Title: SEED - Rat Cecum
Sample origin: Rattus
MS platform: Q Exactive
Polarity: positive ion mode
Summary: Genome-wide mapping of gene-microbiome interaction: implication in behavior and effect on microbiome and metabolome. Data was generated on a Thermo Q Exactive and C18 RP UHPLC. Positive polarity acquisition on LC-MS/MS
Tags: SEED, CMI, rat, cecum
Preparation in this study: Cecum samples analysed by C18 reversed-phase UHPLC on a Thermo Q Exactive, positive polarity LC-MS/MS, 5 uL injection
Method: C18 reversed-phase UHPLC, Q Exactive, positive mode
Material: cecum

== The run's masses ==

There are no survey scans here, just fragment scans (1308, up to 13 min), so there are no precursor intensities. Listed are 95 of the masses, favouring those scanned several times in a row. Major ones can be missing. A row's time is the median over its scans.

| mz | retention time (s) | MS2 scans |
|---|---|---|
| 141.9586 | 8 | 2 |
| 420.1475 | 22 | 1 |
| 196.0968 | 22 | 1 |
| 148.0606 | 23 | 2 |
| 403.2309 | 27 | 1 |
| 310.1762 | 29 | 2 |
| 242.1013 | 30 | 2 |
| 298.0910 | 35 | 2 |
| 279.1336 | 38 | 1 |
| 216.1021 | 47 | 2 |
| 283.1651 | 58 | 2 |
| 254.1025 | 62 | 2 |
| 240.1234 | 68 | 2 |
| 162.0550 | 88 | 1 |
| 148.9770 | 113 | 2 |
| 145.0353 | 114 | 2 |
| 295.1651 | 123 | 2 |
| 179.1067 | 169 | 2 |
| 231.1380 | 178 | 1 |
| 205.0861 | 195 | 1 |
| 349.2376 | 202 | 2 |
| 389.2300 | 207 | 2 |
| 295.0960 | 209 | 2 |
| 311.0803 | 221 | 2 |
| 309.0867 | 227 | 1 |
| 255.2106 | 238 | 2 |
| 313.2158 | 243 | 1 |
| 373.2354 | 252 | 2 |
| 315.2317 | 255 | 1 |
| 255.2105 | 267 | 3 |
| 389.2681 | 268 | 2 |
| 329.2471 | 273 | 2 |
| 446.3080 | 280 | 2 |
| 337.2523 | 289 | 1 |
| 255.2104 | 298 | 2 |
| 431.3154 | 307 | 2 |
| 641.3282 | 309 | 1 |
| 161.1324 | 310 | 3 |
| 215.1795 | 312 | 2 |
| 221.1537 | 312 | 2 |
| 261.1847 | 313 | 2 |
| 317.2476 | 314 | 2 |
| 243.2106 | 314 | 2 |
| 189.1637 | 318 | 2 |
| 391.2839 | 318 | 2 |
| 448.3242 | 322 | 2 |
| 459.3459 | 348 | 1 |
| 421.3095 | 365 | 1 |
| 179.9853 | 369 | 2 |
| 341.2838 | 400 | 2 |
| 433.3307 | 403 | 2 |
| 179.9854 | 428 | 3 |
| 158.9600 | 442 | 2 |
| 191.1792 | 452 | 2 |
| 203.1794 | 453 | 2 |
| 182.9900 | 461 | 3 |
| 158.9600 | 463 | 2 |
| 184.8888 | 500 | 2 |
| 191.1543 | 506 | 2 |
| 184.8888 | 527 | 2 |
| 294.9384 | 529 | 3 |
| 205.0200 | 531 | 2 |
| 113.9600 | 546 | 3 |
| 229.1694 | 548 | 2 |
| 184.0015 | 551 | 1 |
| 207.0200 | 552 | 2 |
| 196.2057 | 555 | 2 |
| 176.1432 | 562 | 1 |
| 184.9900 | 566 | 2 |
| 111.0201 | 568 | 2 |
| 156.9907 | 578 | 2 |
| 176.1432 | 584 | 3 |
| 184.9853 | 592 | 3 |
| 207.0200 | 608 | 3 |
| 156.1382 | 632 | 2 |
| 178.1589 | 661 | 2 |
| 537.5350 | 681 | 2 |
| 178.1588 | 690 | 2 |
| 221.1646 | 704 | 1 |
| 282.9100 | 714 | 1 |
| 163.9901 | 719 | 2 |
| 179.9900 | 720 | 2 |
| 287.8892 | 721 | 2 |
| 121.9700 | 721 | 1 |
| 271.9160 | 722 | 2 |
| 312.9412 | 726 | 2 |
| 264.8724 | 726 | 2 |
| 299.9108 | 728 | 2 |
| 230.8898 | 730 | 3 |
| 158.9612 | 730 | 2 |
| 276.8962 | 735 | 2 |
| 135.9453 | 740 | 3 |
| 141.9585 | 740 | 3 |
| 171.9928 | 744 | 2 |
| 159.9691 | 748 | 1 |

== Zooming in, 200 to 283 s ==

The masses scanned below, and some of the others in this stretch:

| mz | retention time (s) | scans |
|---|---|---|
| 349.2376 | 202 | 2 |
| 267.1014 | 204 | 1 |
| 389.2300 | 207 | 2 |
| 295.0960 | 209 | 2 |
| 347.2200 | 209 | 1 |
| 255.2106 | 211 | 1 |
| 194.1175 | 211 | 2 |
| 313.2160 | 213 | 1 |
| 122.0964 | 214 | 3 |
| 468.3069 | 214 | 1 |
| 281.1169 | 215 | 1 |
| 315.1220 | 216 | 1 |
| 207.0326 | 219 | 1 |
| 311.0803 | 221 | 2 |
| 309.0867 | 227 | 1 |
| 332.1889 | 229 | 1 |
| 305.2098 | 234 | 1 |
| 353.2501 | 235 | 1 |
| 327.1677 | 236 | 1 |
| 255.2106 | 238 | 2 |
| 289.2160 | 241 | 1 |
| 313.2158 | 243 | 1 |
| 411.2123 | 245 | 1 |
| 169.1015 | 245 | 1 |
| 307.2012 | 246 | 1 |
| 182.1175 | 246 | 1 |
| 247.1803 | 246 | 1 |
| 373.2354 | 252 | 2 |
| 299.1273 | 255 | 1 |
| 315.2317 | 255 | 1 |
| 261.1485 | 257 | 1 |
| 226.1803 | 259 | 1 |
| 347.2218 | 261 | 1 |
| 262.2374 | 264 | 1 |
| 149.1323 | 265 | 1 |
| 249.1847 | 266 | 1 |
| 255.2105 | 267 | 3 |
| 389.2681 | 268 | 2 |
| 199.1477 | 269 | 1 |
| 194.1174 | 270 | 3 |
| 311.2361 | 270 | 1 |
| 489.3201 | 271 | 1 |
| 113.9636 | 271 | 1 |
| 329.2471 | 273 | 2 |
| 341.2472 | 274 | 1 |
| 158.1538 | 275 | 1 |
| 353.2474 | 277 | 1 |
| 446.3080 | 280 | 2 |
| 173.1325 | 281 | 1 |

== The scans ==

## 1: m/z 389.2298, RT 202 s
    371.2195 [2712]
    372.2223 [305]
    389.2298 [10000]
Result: Tentatively Arbaprostil, CCCCCC(C)(O)C=CC1C(O)CC(=O)C1CC=CCCCC(=O)O (C21H34O5, [M+Na]+). Confidence 0.65. Likely class: Fatty Acyls.
Candidates for C21H34O5 [M+Na]+, with the chance of each: Arbaprostil, CCCCCC(C)(O)C=CC1C(O)CC(=O)C1CC=CCCCC(=O)O, p=65%; Prostaglandin E2 methyl ester, CCCCCC(O)C=CC1C(O)CC(=O)C1CC=CCCCC(=O)OC, p=4%; CCCCCC(O)C=CC1C(CCCCCCC(=O)O)=C(C=O)CC1O, p=3%; none of these, p=28%
Peaks: 371.2195 C21H32NaO4+ (loss of H2O); 389.2298 precursor

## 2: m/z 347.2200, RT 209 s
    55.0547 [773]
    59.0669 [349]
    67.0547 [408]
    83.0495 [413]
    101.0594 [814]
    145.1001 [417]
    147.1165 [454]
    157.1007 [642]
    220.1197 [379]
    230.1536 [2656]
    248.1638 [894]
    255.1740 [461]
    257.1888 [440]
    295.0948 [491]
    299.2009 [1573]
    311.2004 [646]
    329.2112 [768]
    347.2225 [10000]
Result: Ion formula probably C21H31O4+. Confidence 0.64.
Peaks: 55.0547 C4H7+; 67.0547 C5H7+; 83.0495 C5H7O+; 101.0594 C5H9O2+; 147.1165 C11H15+; 157.1007 C12H13+; 255.1740 C18H23O+ (loss of C3H8O3); 257.1888 C18H25O+ (loss of C3H6O3); 299.2009 C20H27O2+ (loss of CH4O2); 311.2004 C21H27O2+ (loss of 2 H2O); 329.2112 C21H29O3+ (loss of H2O); 347.2225 precursor

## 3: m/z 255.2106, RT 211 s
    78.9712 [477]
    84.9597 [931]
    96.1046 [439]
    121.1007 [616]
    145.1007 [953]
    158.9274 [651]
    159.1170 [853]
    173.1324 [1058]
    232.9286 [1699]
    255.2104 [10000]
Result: Composition C19H27+; not identified further.

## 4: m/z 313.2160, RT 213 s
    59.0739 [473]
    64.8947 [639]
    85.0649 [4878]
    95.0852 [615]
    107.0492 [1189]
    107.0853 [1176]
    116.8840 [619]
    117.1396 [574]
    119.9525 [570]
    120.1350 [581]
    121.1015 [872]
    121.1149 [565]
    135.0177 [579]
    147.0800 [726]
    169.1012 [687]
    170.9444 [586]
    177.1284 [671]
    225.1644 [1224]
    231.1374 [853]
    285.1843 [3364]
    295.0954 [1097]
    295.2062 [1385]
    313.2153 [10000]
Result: Tentatively dydrogesterone, CC(=O)C1CCC2C3C=CC4=CC(=O)CCC4(C)C3CCC12C (C21H28O2, [M+H]+). Confidence 0.51.
Candidates, with the chance of each: dydrogesterone, CC(=O)C1CCC2C3C=CC4=CC(=O)CCC4(C)C3CCC12C as [M+H]+, p=51%; CC(=O)C1CCC2C3C(=O)C=C4C=CCCC4(C)C3CCC12C as [M+H]+, p=16%; C=C1CC2C(CCC3(C)C(C(C)=O)CCC23)C2CCC(=O)C=C12 as [M+H]+, p=5%; 6beta-hydroxyprogesterone, CC(=O)C1CCC2C3CC(O)C4=CC(=O)CCC4(C)C3CCC12C as [M+H-H2O]+, p=4%; none of these, p=24%
Peaks: 85.0649 C5H9O+; 95.0852 C7H11+; 107.0492 C7H7O+; 107.0853 C8H11+; 121.1015 C9H13+; 147.0800 C10H11O+; 169.1012 C13H13+; 177.1284 C12H17O+; 225.1644 C17H21+ (loss of C4H8O2); 231.1374 C15H19O2+ (loss of C6H10); 285.1843 C19H25O2+ (loss of C2H4); 295.2062 C21H27O+ (loss of H2O); 313.2153 precursor

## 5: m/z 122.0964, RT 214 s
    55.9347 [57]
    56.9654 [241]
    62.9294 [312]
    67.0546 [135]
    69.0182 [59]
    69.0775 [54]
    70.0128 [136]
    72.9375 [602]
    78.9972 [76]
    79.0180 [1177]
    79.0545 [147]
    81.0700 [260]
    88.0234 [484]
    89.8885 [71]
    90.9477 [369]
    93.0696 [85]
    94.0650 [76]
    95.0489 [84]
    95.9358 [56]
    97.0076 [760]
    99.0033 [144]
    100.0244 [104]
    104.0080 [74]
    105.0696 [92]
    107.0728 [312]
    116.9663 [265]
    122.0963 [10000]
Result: Composition C8H12N+; not identified further. This scan alone may not settle the call.

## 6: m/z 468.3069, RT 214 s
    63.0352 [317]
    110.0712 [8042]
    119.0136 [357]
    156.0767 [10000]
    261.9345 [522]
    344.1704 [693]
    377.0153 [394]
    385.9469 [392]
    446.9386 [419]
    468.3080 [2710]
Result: Ion formula probably C24H42N3O6+. Confidence 0.65.
Peaks: 110.0712 C5H8N3+; 156.0767 C6H10N3O2+; 468.3080 precursor

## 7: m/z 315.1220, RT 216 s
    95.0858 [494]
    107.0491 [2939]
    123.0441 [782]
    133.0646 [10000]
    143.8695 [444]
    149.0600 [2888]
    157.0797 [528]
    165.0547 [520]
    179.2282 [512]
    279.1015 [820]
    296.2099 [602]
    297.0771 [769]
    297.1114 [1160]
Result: C18H19O5+; most likely C18H18O5 as [M+H]+. No structure assigned. Confidence 0.96. Likely class: Furanoid lignans.
Candidates for C18H18O5 [M+H]+, with the chance of each: 5-Hydroxyenterolactone, O=C1OCC(Cc2cccc(O)c2)C1Cc1cc(O)cc(O)c1, p=26%; 4'-Hydroxyenterolactone, O=C1OCC(Cc2ccc(O)c(O)c2)C1Cc1cccc(O)c1, p=10%; 4-Hydroxyenterolactone, O=C1OCC(Cc2cccc(O)c2)C1Cc1ccc(O)c(O)c1, p=8%; 6'-Hydroxyenterolactone, O=C1OCC(Cc2cc(O)ccc2O)C1Cc1cccc(O)c1, p=4%; 6-Hydroxyenterolactone, O=C1OCC(Cc2cccc(O)c2)C1Cc1cc(O)ccc1O, p=4%; none of these, p=48%
Peaks: 95.0858 C7H11+; 107.0491 C7H7O+; 123.0441 C7H7O2+; 133.0646 C9H9O+; 149.0600 C9H9O2+; 165.0547 C9H9O3+; 279.1015 C18H15O3+ (loss of 2 H2O); 297.1114 C18H17O4+ (loss of H2O)

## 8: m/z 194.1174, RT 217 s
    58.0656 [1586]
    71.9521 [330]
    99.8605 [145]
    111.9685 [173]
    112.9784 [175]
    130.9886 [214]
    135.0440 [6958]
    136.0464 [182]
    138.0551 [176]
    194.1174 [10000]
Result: Tentatively (4-carboxyphenyl)methyl-trimethylazanium, C[N+](C)(C)Cc1ccc(C(=O)O)cc1 (C11H16NO2, [M]+). Confidence 0.57.
Candidates for C11H16NO2 [M]+, with the chance of each: (4-carboxyphenyl)methyl-trimethylazanium, C[N+](C)(C)Cc1ccc(C(=O)O)cc1, p=57%; (3-carboxyphenyl)methyl-trimethylazanium, C[N+](C)(C)Cc1cccc(C(=O)O)c1, p=6%; none of these, p=37%
Peaks: 58.0656 C3H8N+; 135.0440 C8H7O2+ (loss of C3H9N); 194.1174 precursor

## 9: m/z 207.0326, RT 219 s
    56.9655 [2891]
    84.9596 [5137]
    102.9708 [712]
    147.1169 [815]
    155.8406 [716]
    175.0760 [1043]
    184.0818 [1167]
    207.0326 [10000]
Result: Likely inorganic or metal-containing ion. Confidence 0.80.

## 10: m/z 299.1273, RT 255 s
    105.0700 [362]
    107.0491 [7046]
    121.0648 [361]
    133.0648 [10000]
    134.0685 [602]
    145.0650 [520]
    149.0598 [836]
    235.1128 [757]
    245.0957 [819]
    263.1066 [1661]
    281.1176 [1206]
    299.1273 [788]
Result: Putatively Enterolactone (C18H18O4, [M+H]+): O=C1OCC(Cc2cccc(O)c2)C1Cc1cccc(O)c1. (Lignans, neolignans and related compounds > Furanoid lignans).
Peaks: 105.0700 C8H9+; 107.0491 C7H7O+ (*Cc1cccc(O)c1); 121.0648 C8H9O+; 133.0648 C9H9O+; 145.0650 C10H9O+; 149.0598 C9H9O2+; 235.1128 C17H15O+ (loss of CH2O2 + H2O); 245.0957 C18H13O+ (loss of 3 H2O); 263.1066 C18H15O2+ (loss of 2 H2O); 281.1176 C18H17O3+ (loss of H2O); 299.1273 precursor

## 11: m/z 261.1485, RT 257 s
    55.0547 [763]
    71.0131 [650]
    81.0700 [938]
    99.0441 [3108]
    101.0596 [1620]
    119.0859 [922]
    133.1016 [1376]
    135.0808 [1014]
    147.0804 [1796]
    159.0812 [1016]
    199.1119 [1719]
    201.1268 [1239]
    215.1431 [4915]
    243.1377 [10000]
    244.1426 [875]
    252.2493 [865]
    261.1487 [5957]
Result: C16H21O3+; most likely C16H20O3 as [M+H]+. No structure assigned. Confidence 0.77.
Candidates, with the chance of each: CC(O)C=CC1C=CC(=O)C1=CCCCCCC(=O)O as [M+H-H2O]+, p=7%; CC=CCC1C=CC(=O)C1=CCC1CCCC(=O)O1 as [M+H]+, p=5%; none of these, p=88%
Peaks: 55.0547 C4H7+; 71.0131 C3H3O2+; 81.0700 C6H9+; 99.0441 C5H7O2+; 101.0596 C5H9O2+; 119.0859 C9H11+; 133.1016 C10H13+; 135.0808 C9H11O+; 147.0804 C10H11O+; 159.0812 C11H11O+; 199.1119 C14H15O+ (loss of C2H6O2); 201.1268 C14H17O+ (loss of C2H4O2); 215.1431 C15H19O+ (loss of CH2O2); 243.1377 C16H19O2+ (loss of H2O); 261.1487 precursor

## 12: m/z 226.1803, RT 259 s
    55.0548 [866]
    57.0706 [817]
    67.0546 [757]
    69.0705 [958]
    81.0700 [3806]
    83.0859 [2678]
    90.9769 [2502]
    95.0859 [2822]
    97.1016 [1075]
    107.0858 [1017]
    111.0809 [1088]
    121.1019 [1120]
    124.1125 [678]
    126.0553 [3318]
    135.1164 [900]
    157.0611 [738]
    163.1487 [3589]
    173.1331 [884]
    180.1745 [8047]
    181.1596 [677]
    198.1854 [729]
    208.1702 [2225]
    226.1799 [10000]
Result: Composition C13H24NO2+; not identified further. Confidence 1.00.
Peaks: 55.0548 C4H7+; 57.0706 C4H9+; 67.0546 C5H7+; 69.0705 C5H9+; 81.0700 C6H9+; 83.0859 C6H11+; 95.0859 C7H11+; 97.1016 C7H13+; 107.0858 C8H11+; 111.0809 C7H11O+; 121.1019 C9H13+; 124.1125 C8H14N+; 126.0553 C6H8NO2+; 135.1164 C10H15+ (loss of C3H9NO2); 163.1487 C12H19+ (loss of CH5NO2); 173.1331 C13H17+ (loss of 2 H2O + NH3); 180.1745 C12H22N+ (loss of CH2O2); 181.1596 C12H21O+ (loss of CH3NO); 198.1854 C12H24NO+ (loss of CO); 208.1702 C13H22NO+ (loss of H2O); 226.1799 precursor

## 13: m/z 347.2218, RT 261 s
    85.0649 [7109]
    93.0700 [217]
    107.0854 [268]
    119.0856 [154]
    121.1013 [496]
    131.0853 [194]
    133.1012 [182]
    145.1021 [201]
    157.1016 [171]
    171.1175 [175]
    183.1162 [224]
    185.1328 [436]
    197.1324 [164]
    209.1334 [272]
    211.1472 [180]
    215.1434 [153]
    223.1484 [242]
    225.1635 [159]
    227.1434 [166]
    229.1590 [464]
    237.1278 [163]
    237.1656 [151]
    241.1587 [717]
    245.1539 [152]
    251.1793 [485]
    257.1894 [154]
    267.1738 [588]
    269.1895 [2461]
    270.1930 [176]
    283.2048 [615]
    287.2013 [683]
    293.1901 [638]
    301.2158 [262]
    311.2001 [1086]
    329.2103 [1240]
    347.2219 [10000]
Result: C21H31O4+; most likely C21H30O4 as [M+H]+. No structure assigned. Confidence 0.96. Likely class: Steroids and steroid derivatives.
Candidates for C21H30O4 [M+H]+, with the chance of each: CC(=O)C1CCC2C3=CC(=O)C4CC(O)CCC4(C)C3C(O)CC12C, p=11%; CC(=O)C1CCC2C3=CC(=O)C4CC(O)C(O)CC4(C)C3CCC12C, p=6%; CC(=O)C1CCC2C3C(=O)C=C4CC(O)CCC4(C)C3C(O)CC12C, p=5%; CC(=O)C1CCC2C3CC(O)C4=CC(=O)CC(O)C4(C)C3CCC12C, p=4%; none of these, p=74%
Peaks: 85.0649 C5H9O+; 121.1013 C9H13+; 185.1328 C14H17+; 229.1590 C16H21O+; 241.1587 C17H21O+; 251.1793 C19H23+; 267.1738 C19H23O+; 269.1895 C19H25O+ (loss of C2H6O3); 283.2048 C20H27O+ (loss of CH2O2 + H2O); 287.2013 C19H27O2+ (loss of C2H4O2); 293.1901 C21H25O+ (loss of 3 H2O); 311.2001 C21H27O2+ (loss of 2 H2O); 329.2103 C21H29O3+ (loss of H2O); 347.2219 precursor

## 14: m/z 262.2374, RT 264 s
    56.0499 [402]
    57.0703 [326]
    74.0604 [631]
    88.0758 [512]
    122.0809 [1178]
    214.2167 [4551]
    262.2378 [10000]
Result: Composition C14H32NO3+; not identified further. Confidence 0.98.
Peaks: 56.0499 C3H6N+; 57.0703 C4H9+; 74.0604 C3H8NO+; 88.0758 C4H10NO+; 122.0809 C4H12NO3+; 214.2167 C13H28NO+ (loss of CH4O2); 262.2378 precursor

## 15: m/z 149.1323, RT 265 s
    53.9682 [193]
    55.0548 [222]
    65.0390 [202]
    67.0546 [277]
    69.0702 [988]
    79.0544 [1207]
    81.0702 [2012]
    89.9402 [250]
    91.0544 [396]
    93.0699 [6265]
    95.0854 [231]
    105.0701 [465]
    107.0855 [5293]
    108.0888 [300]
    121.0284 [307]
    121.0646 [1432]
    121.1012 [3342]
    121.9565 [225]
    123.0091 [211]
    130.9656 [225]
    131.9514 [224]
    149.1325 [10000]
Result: Composition C11H17+; not identified further. Confidence 1.00.
Peaks: 67.0546 C5H7+ (loss of C6H10); 69.0702 C5H9+ (loss of C6H8); 79.0544 C6H7+ (loss of C5H10); 81.0702 C6H9+ (loss of C5H8); 91.0544 C7H7+ (loss of C4H10); 93.0699 C7H9+ (loss of C4H8); 105.0701 C8H9+ (loss of C3H8); 107.0855 C8H11+ (loss of C3H6); 121.1012 C9H13+ (loss of C2H4); 149.1325 precursor

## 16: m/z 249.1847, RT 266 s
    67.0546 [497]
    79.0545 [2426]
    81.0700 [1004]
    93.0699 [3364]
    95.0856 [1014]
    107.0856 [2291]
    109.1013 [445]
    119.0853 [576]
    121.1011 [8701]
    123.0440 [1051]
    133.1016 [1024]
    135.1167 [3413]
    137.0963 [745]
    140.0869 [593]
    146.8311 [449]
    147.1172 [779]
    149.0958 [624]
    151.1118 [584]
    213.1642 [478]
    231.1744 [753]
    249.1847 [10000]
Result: Composition C16H25O2+; not identified further. Confidence 1.00.
Peaks: 67.0546 C5H7+; 79.0545 C6H7+; 81.0700 C6H9+; 93.0699 C7H9+; 95.0856 C7H11+; 107.0856 C8H11+; 109.1013 C8H13+; 119.0853 C9H11+; 121.1011 C9H13+; 123.0440 C7H7O2+; 133.1016 C10H13+; 135.1167 C10H15+; 137.0963 C9H13O+; 147.1172 C11H15+; 149.0958 C10H13O+; 151.1118 C10H15O+ (loss of C6H10O); 213.1642 C16H21+ (loss of 2 H2O); 231.1744 C16H23O+ (loss of H2O); 249.1847 precursor

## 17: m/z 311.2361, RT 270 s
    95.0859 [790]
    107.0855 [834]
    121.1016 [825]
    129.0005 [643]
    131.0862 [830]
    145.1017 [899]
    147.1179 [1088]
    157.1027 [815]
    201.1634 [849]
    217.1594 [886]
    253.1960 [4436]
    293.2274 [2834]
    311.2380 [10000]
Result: Composition C22H31O+; not identified further. Confidence 0.99.
Peaks: 95.0859 C7H11+; 107.0855 C8H11+; 121.1016 C9H13+; 131.0862 C10H11+; 145.1017 C11H13+; 147.1179 C11H15+; 201.1634 C15H21+; 217.1594 C15H21O+ (loss of C7H10); 253.1960 C19H25+ (loss of C3H6O); 293.2274 C22H29+ (loss of H2O); 311.2380 precursor

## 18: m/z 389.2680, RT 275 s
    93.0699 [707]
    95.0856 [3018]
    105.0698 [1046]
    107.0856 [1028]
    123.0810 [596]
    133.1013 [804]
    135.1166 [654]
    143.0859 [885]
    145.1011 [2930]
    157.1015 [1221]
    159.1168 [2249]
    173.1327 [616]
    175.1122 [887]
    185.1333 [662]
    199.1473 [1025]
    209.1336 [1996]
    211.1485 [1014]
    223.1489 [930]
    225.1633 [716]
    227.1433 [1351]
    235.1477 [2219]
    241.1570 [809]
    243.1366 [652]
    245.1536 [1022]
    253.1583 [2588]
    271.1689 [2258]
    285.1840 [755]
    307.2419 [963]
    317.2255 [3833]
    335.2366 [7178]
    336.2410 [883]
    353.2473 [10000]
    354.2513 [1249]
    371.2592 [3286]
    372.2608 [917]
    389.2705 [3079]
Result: Composition C24H37O4+; not identified further. Confidence 1.00. Likely class: Steroids and steroid derivatives.
Peaks: 93.0699 C7H9+; 95.0856 C7H11+; 105.0698 C8H9+; 107.0856 C8H11+; 123.0810 C8H11O+; 133.1013 C10H13+; 135.1166 C10H15+; 143.0859 C11H11+; 145.1011 C11H13+; 157.1015 C12H13+; 159.1168 C12H15+; 173.1327 C13H17+; 175.1122 C12H15O+; 185.1333 C14H17+; 199.1473 C15H19+; 209.1336 C16H17+; 211.1485 C16H19+; 225.1633 C17H21+; 227.1433 C16H19O+; 245.1536 C16H21O2+; 271.1689 C18H23O2+; 285.1840 C19H25O2+; 307.2419 C23H31+; 317.2255 C24H29+; 335.2366 C24H31O+ (loss of 3 H2O); 353.2473 C24H33O2+ (loss of 2 H2O); 371.2592 C24H35O3+ (loss of H2O); 389.2705 precursor

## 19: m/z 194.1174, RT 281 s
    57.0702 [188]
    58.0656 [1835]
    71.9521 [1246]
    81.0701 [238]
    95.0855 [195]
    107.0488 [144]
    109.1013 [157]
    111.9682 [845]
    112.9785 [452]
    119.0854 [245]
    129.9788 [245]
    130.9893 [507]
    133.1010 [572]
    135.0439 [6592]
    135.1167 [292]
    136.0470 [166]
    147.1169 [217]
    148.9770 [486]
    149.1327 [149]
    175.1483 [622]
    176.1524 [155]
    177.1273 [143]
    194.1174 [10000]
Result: C11H16NO2+; most likely C11H16NO2 as [M]+. No structure assigned. Confidence 0.79.
Candidates for C11H16NO2 [M]+, with the chance of each: (4-carboxyphenyl)methyl-trimethylazanium, C[N+](C)(C)Cc1ccc(C(=O)O)cc1, p=48%; (3-carboxyphenyl)methyl-trimethylazanium, C[N+](C)(C)Cc1cccc(C(=O)O)c1, p=3%; none of these, p=49%
Peaks: 58.0656 C3H8N+; 133.1010 C10H13+ (loss of CH3NO2); 135.0439 C8H7O2+ (loss of C3H9N); 135.1167 C10H15+ (loss of CHNO2); 194.1174 precursor

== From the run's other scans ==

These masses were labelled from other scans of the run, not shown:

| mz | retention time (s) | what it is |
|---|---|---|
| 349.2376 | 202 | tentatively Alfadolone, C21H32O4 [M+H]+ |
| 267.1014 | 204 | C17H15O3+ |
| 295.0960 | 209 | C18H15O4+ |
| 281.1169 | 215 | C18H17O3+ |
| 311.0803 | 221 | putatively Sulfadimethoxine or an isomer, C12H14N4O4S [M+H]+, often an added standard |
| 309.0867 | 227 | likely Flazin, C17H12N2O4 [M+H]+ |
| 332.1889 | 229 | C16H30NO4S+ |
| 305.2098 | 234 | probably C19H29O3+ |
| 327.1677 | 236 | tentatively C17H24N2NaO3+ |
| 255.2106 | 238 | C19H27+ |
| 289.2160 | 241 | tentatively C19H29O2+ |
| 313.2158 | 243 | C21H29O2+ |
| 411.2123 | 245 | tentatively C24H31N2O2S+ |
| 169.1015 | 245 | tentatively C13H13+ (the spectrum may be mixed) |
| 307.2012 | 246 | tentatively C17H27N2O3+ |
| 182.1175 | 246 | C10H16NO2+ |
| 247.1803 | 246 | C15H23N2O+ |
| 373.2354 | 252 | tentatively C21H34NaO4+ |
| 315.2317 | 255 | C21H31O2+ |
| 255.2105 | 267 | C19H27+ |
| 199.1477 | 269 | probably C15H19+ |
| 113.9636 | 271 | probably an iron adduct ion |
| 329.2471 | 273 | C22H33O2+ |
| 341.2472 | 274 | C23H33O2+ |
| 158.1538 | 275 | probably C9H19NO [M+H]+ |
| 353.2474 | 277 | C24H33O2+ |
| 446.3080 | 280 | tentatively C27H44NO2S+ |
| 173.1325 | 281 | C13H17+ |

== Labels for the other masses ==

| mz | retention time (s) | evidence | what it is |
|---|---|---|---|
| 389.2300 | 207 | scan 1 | tentatively Arbaprostil, C21H34O5 [M+Na]+ |
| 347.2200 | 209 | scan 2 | tentatively C21H31O4+ |
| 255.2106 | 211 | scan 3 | probably C19H27+ |
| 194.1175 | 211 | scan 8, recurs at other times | tentatively (4-carboxyphenyl)methyl-trimethylazanium, C11H16NO2 [M]+, usually a lab contaminant (perhaps background, or a peak's tail) |
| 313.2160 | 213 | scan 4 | tentatively dydrogesterone, C21H28O2 [M+H]+ |
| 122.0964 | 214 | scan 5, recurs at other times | probably C8H12N+ (perhaps background, or a peak's tail) |
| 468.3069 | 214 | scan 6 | tentatively C24H42N3O6+ |
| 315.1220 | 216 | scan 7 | probably C18H18O5 [M+H]+ |
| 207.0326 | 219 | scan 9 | probably an inorganic or metal-containing ion |
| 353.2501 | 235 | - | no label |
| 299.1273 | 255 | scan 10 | putatively Enterolactone, C18H18O4 [M+H]+ |
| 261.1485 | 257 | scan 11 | probably C16H20O3 [M+H]+ |
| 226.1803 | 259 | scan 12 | C13H24NO2+ |
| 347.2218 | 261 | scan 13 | probably C21H30O4 [M+H]+ |
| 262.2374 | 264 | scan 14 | C14H32NO3+ |
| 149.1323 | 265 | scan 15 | C11H17+ |
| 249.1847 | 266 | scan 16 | C16H25O2+ |
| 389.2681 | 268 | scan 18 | C24H37O4+ |
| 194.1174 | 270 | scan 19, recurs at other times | probably C11H16NO2 [M]+ (perhaps background, or a peak's tail) |
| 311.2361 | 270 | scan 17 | C22H31O+ |
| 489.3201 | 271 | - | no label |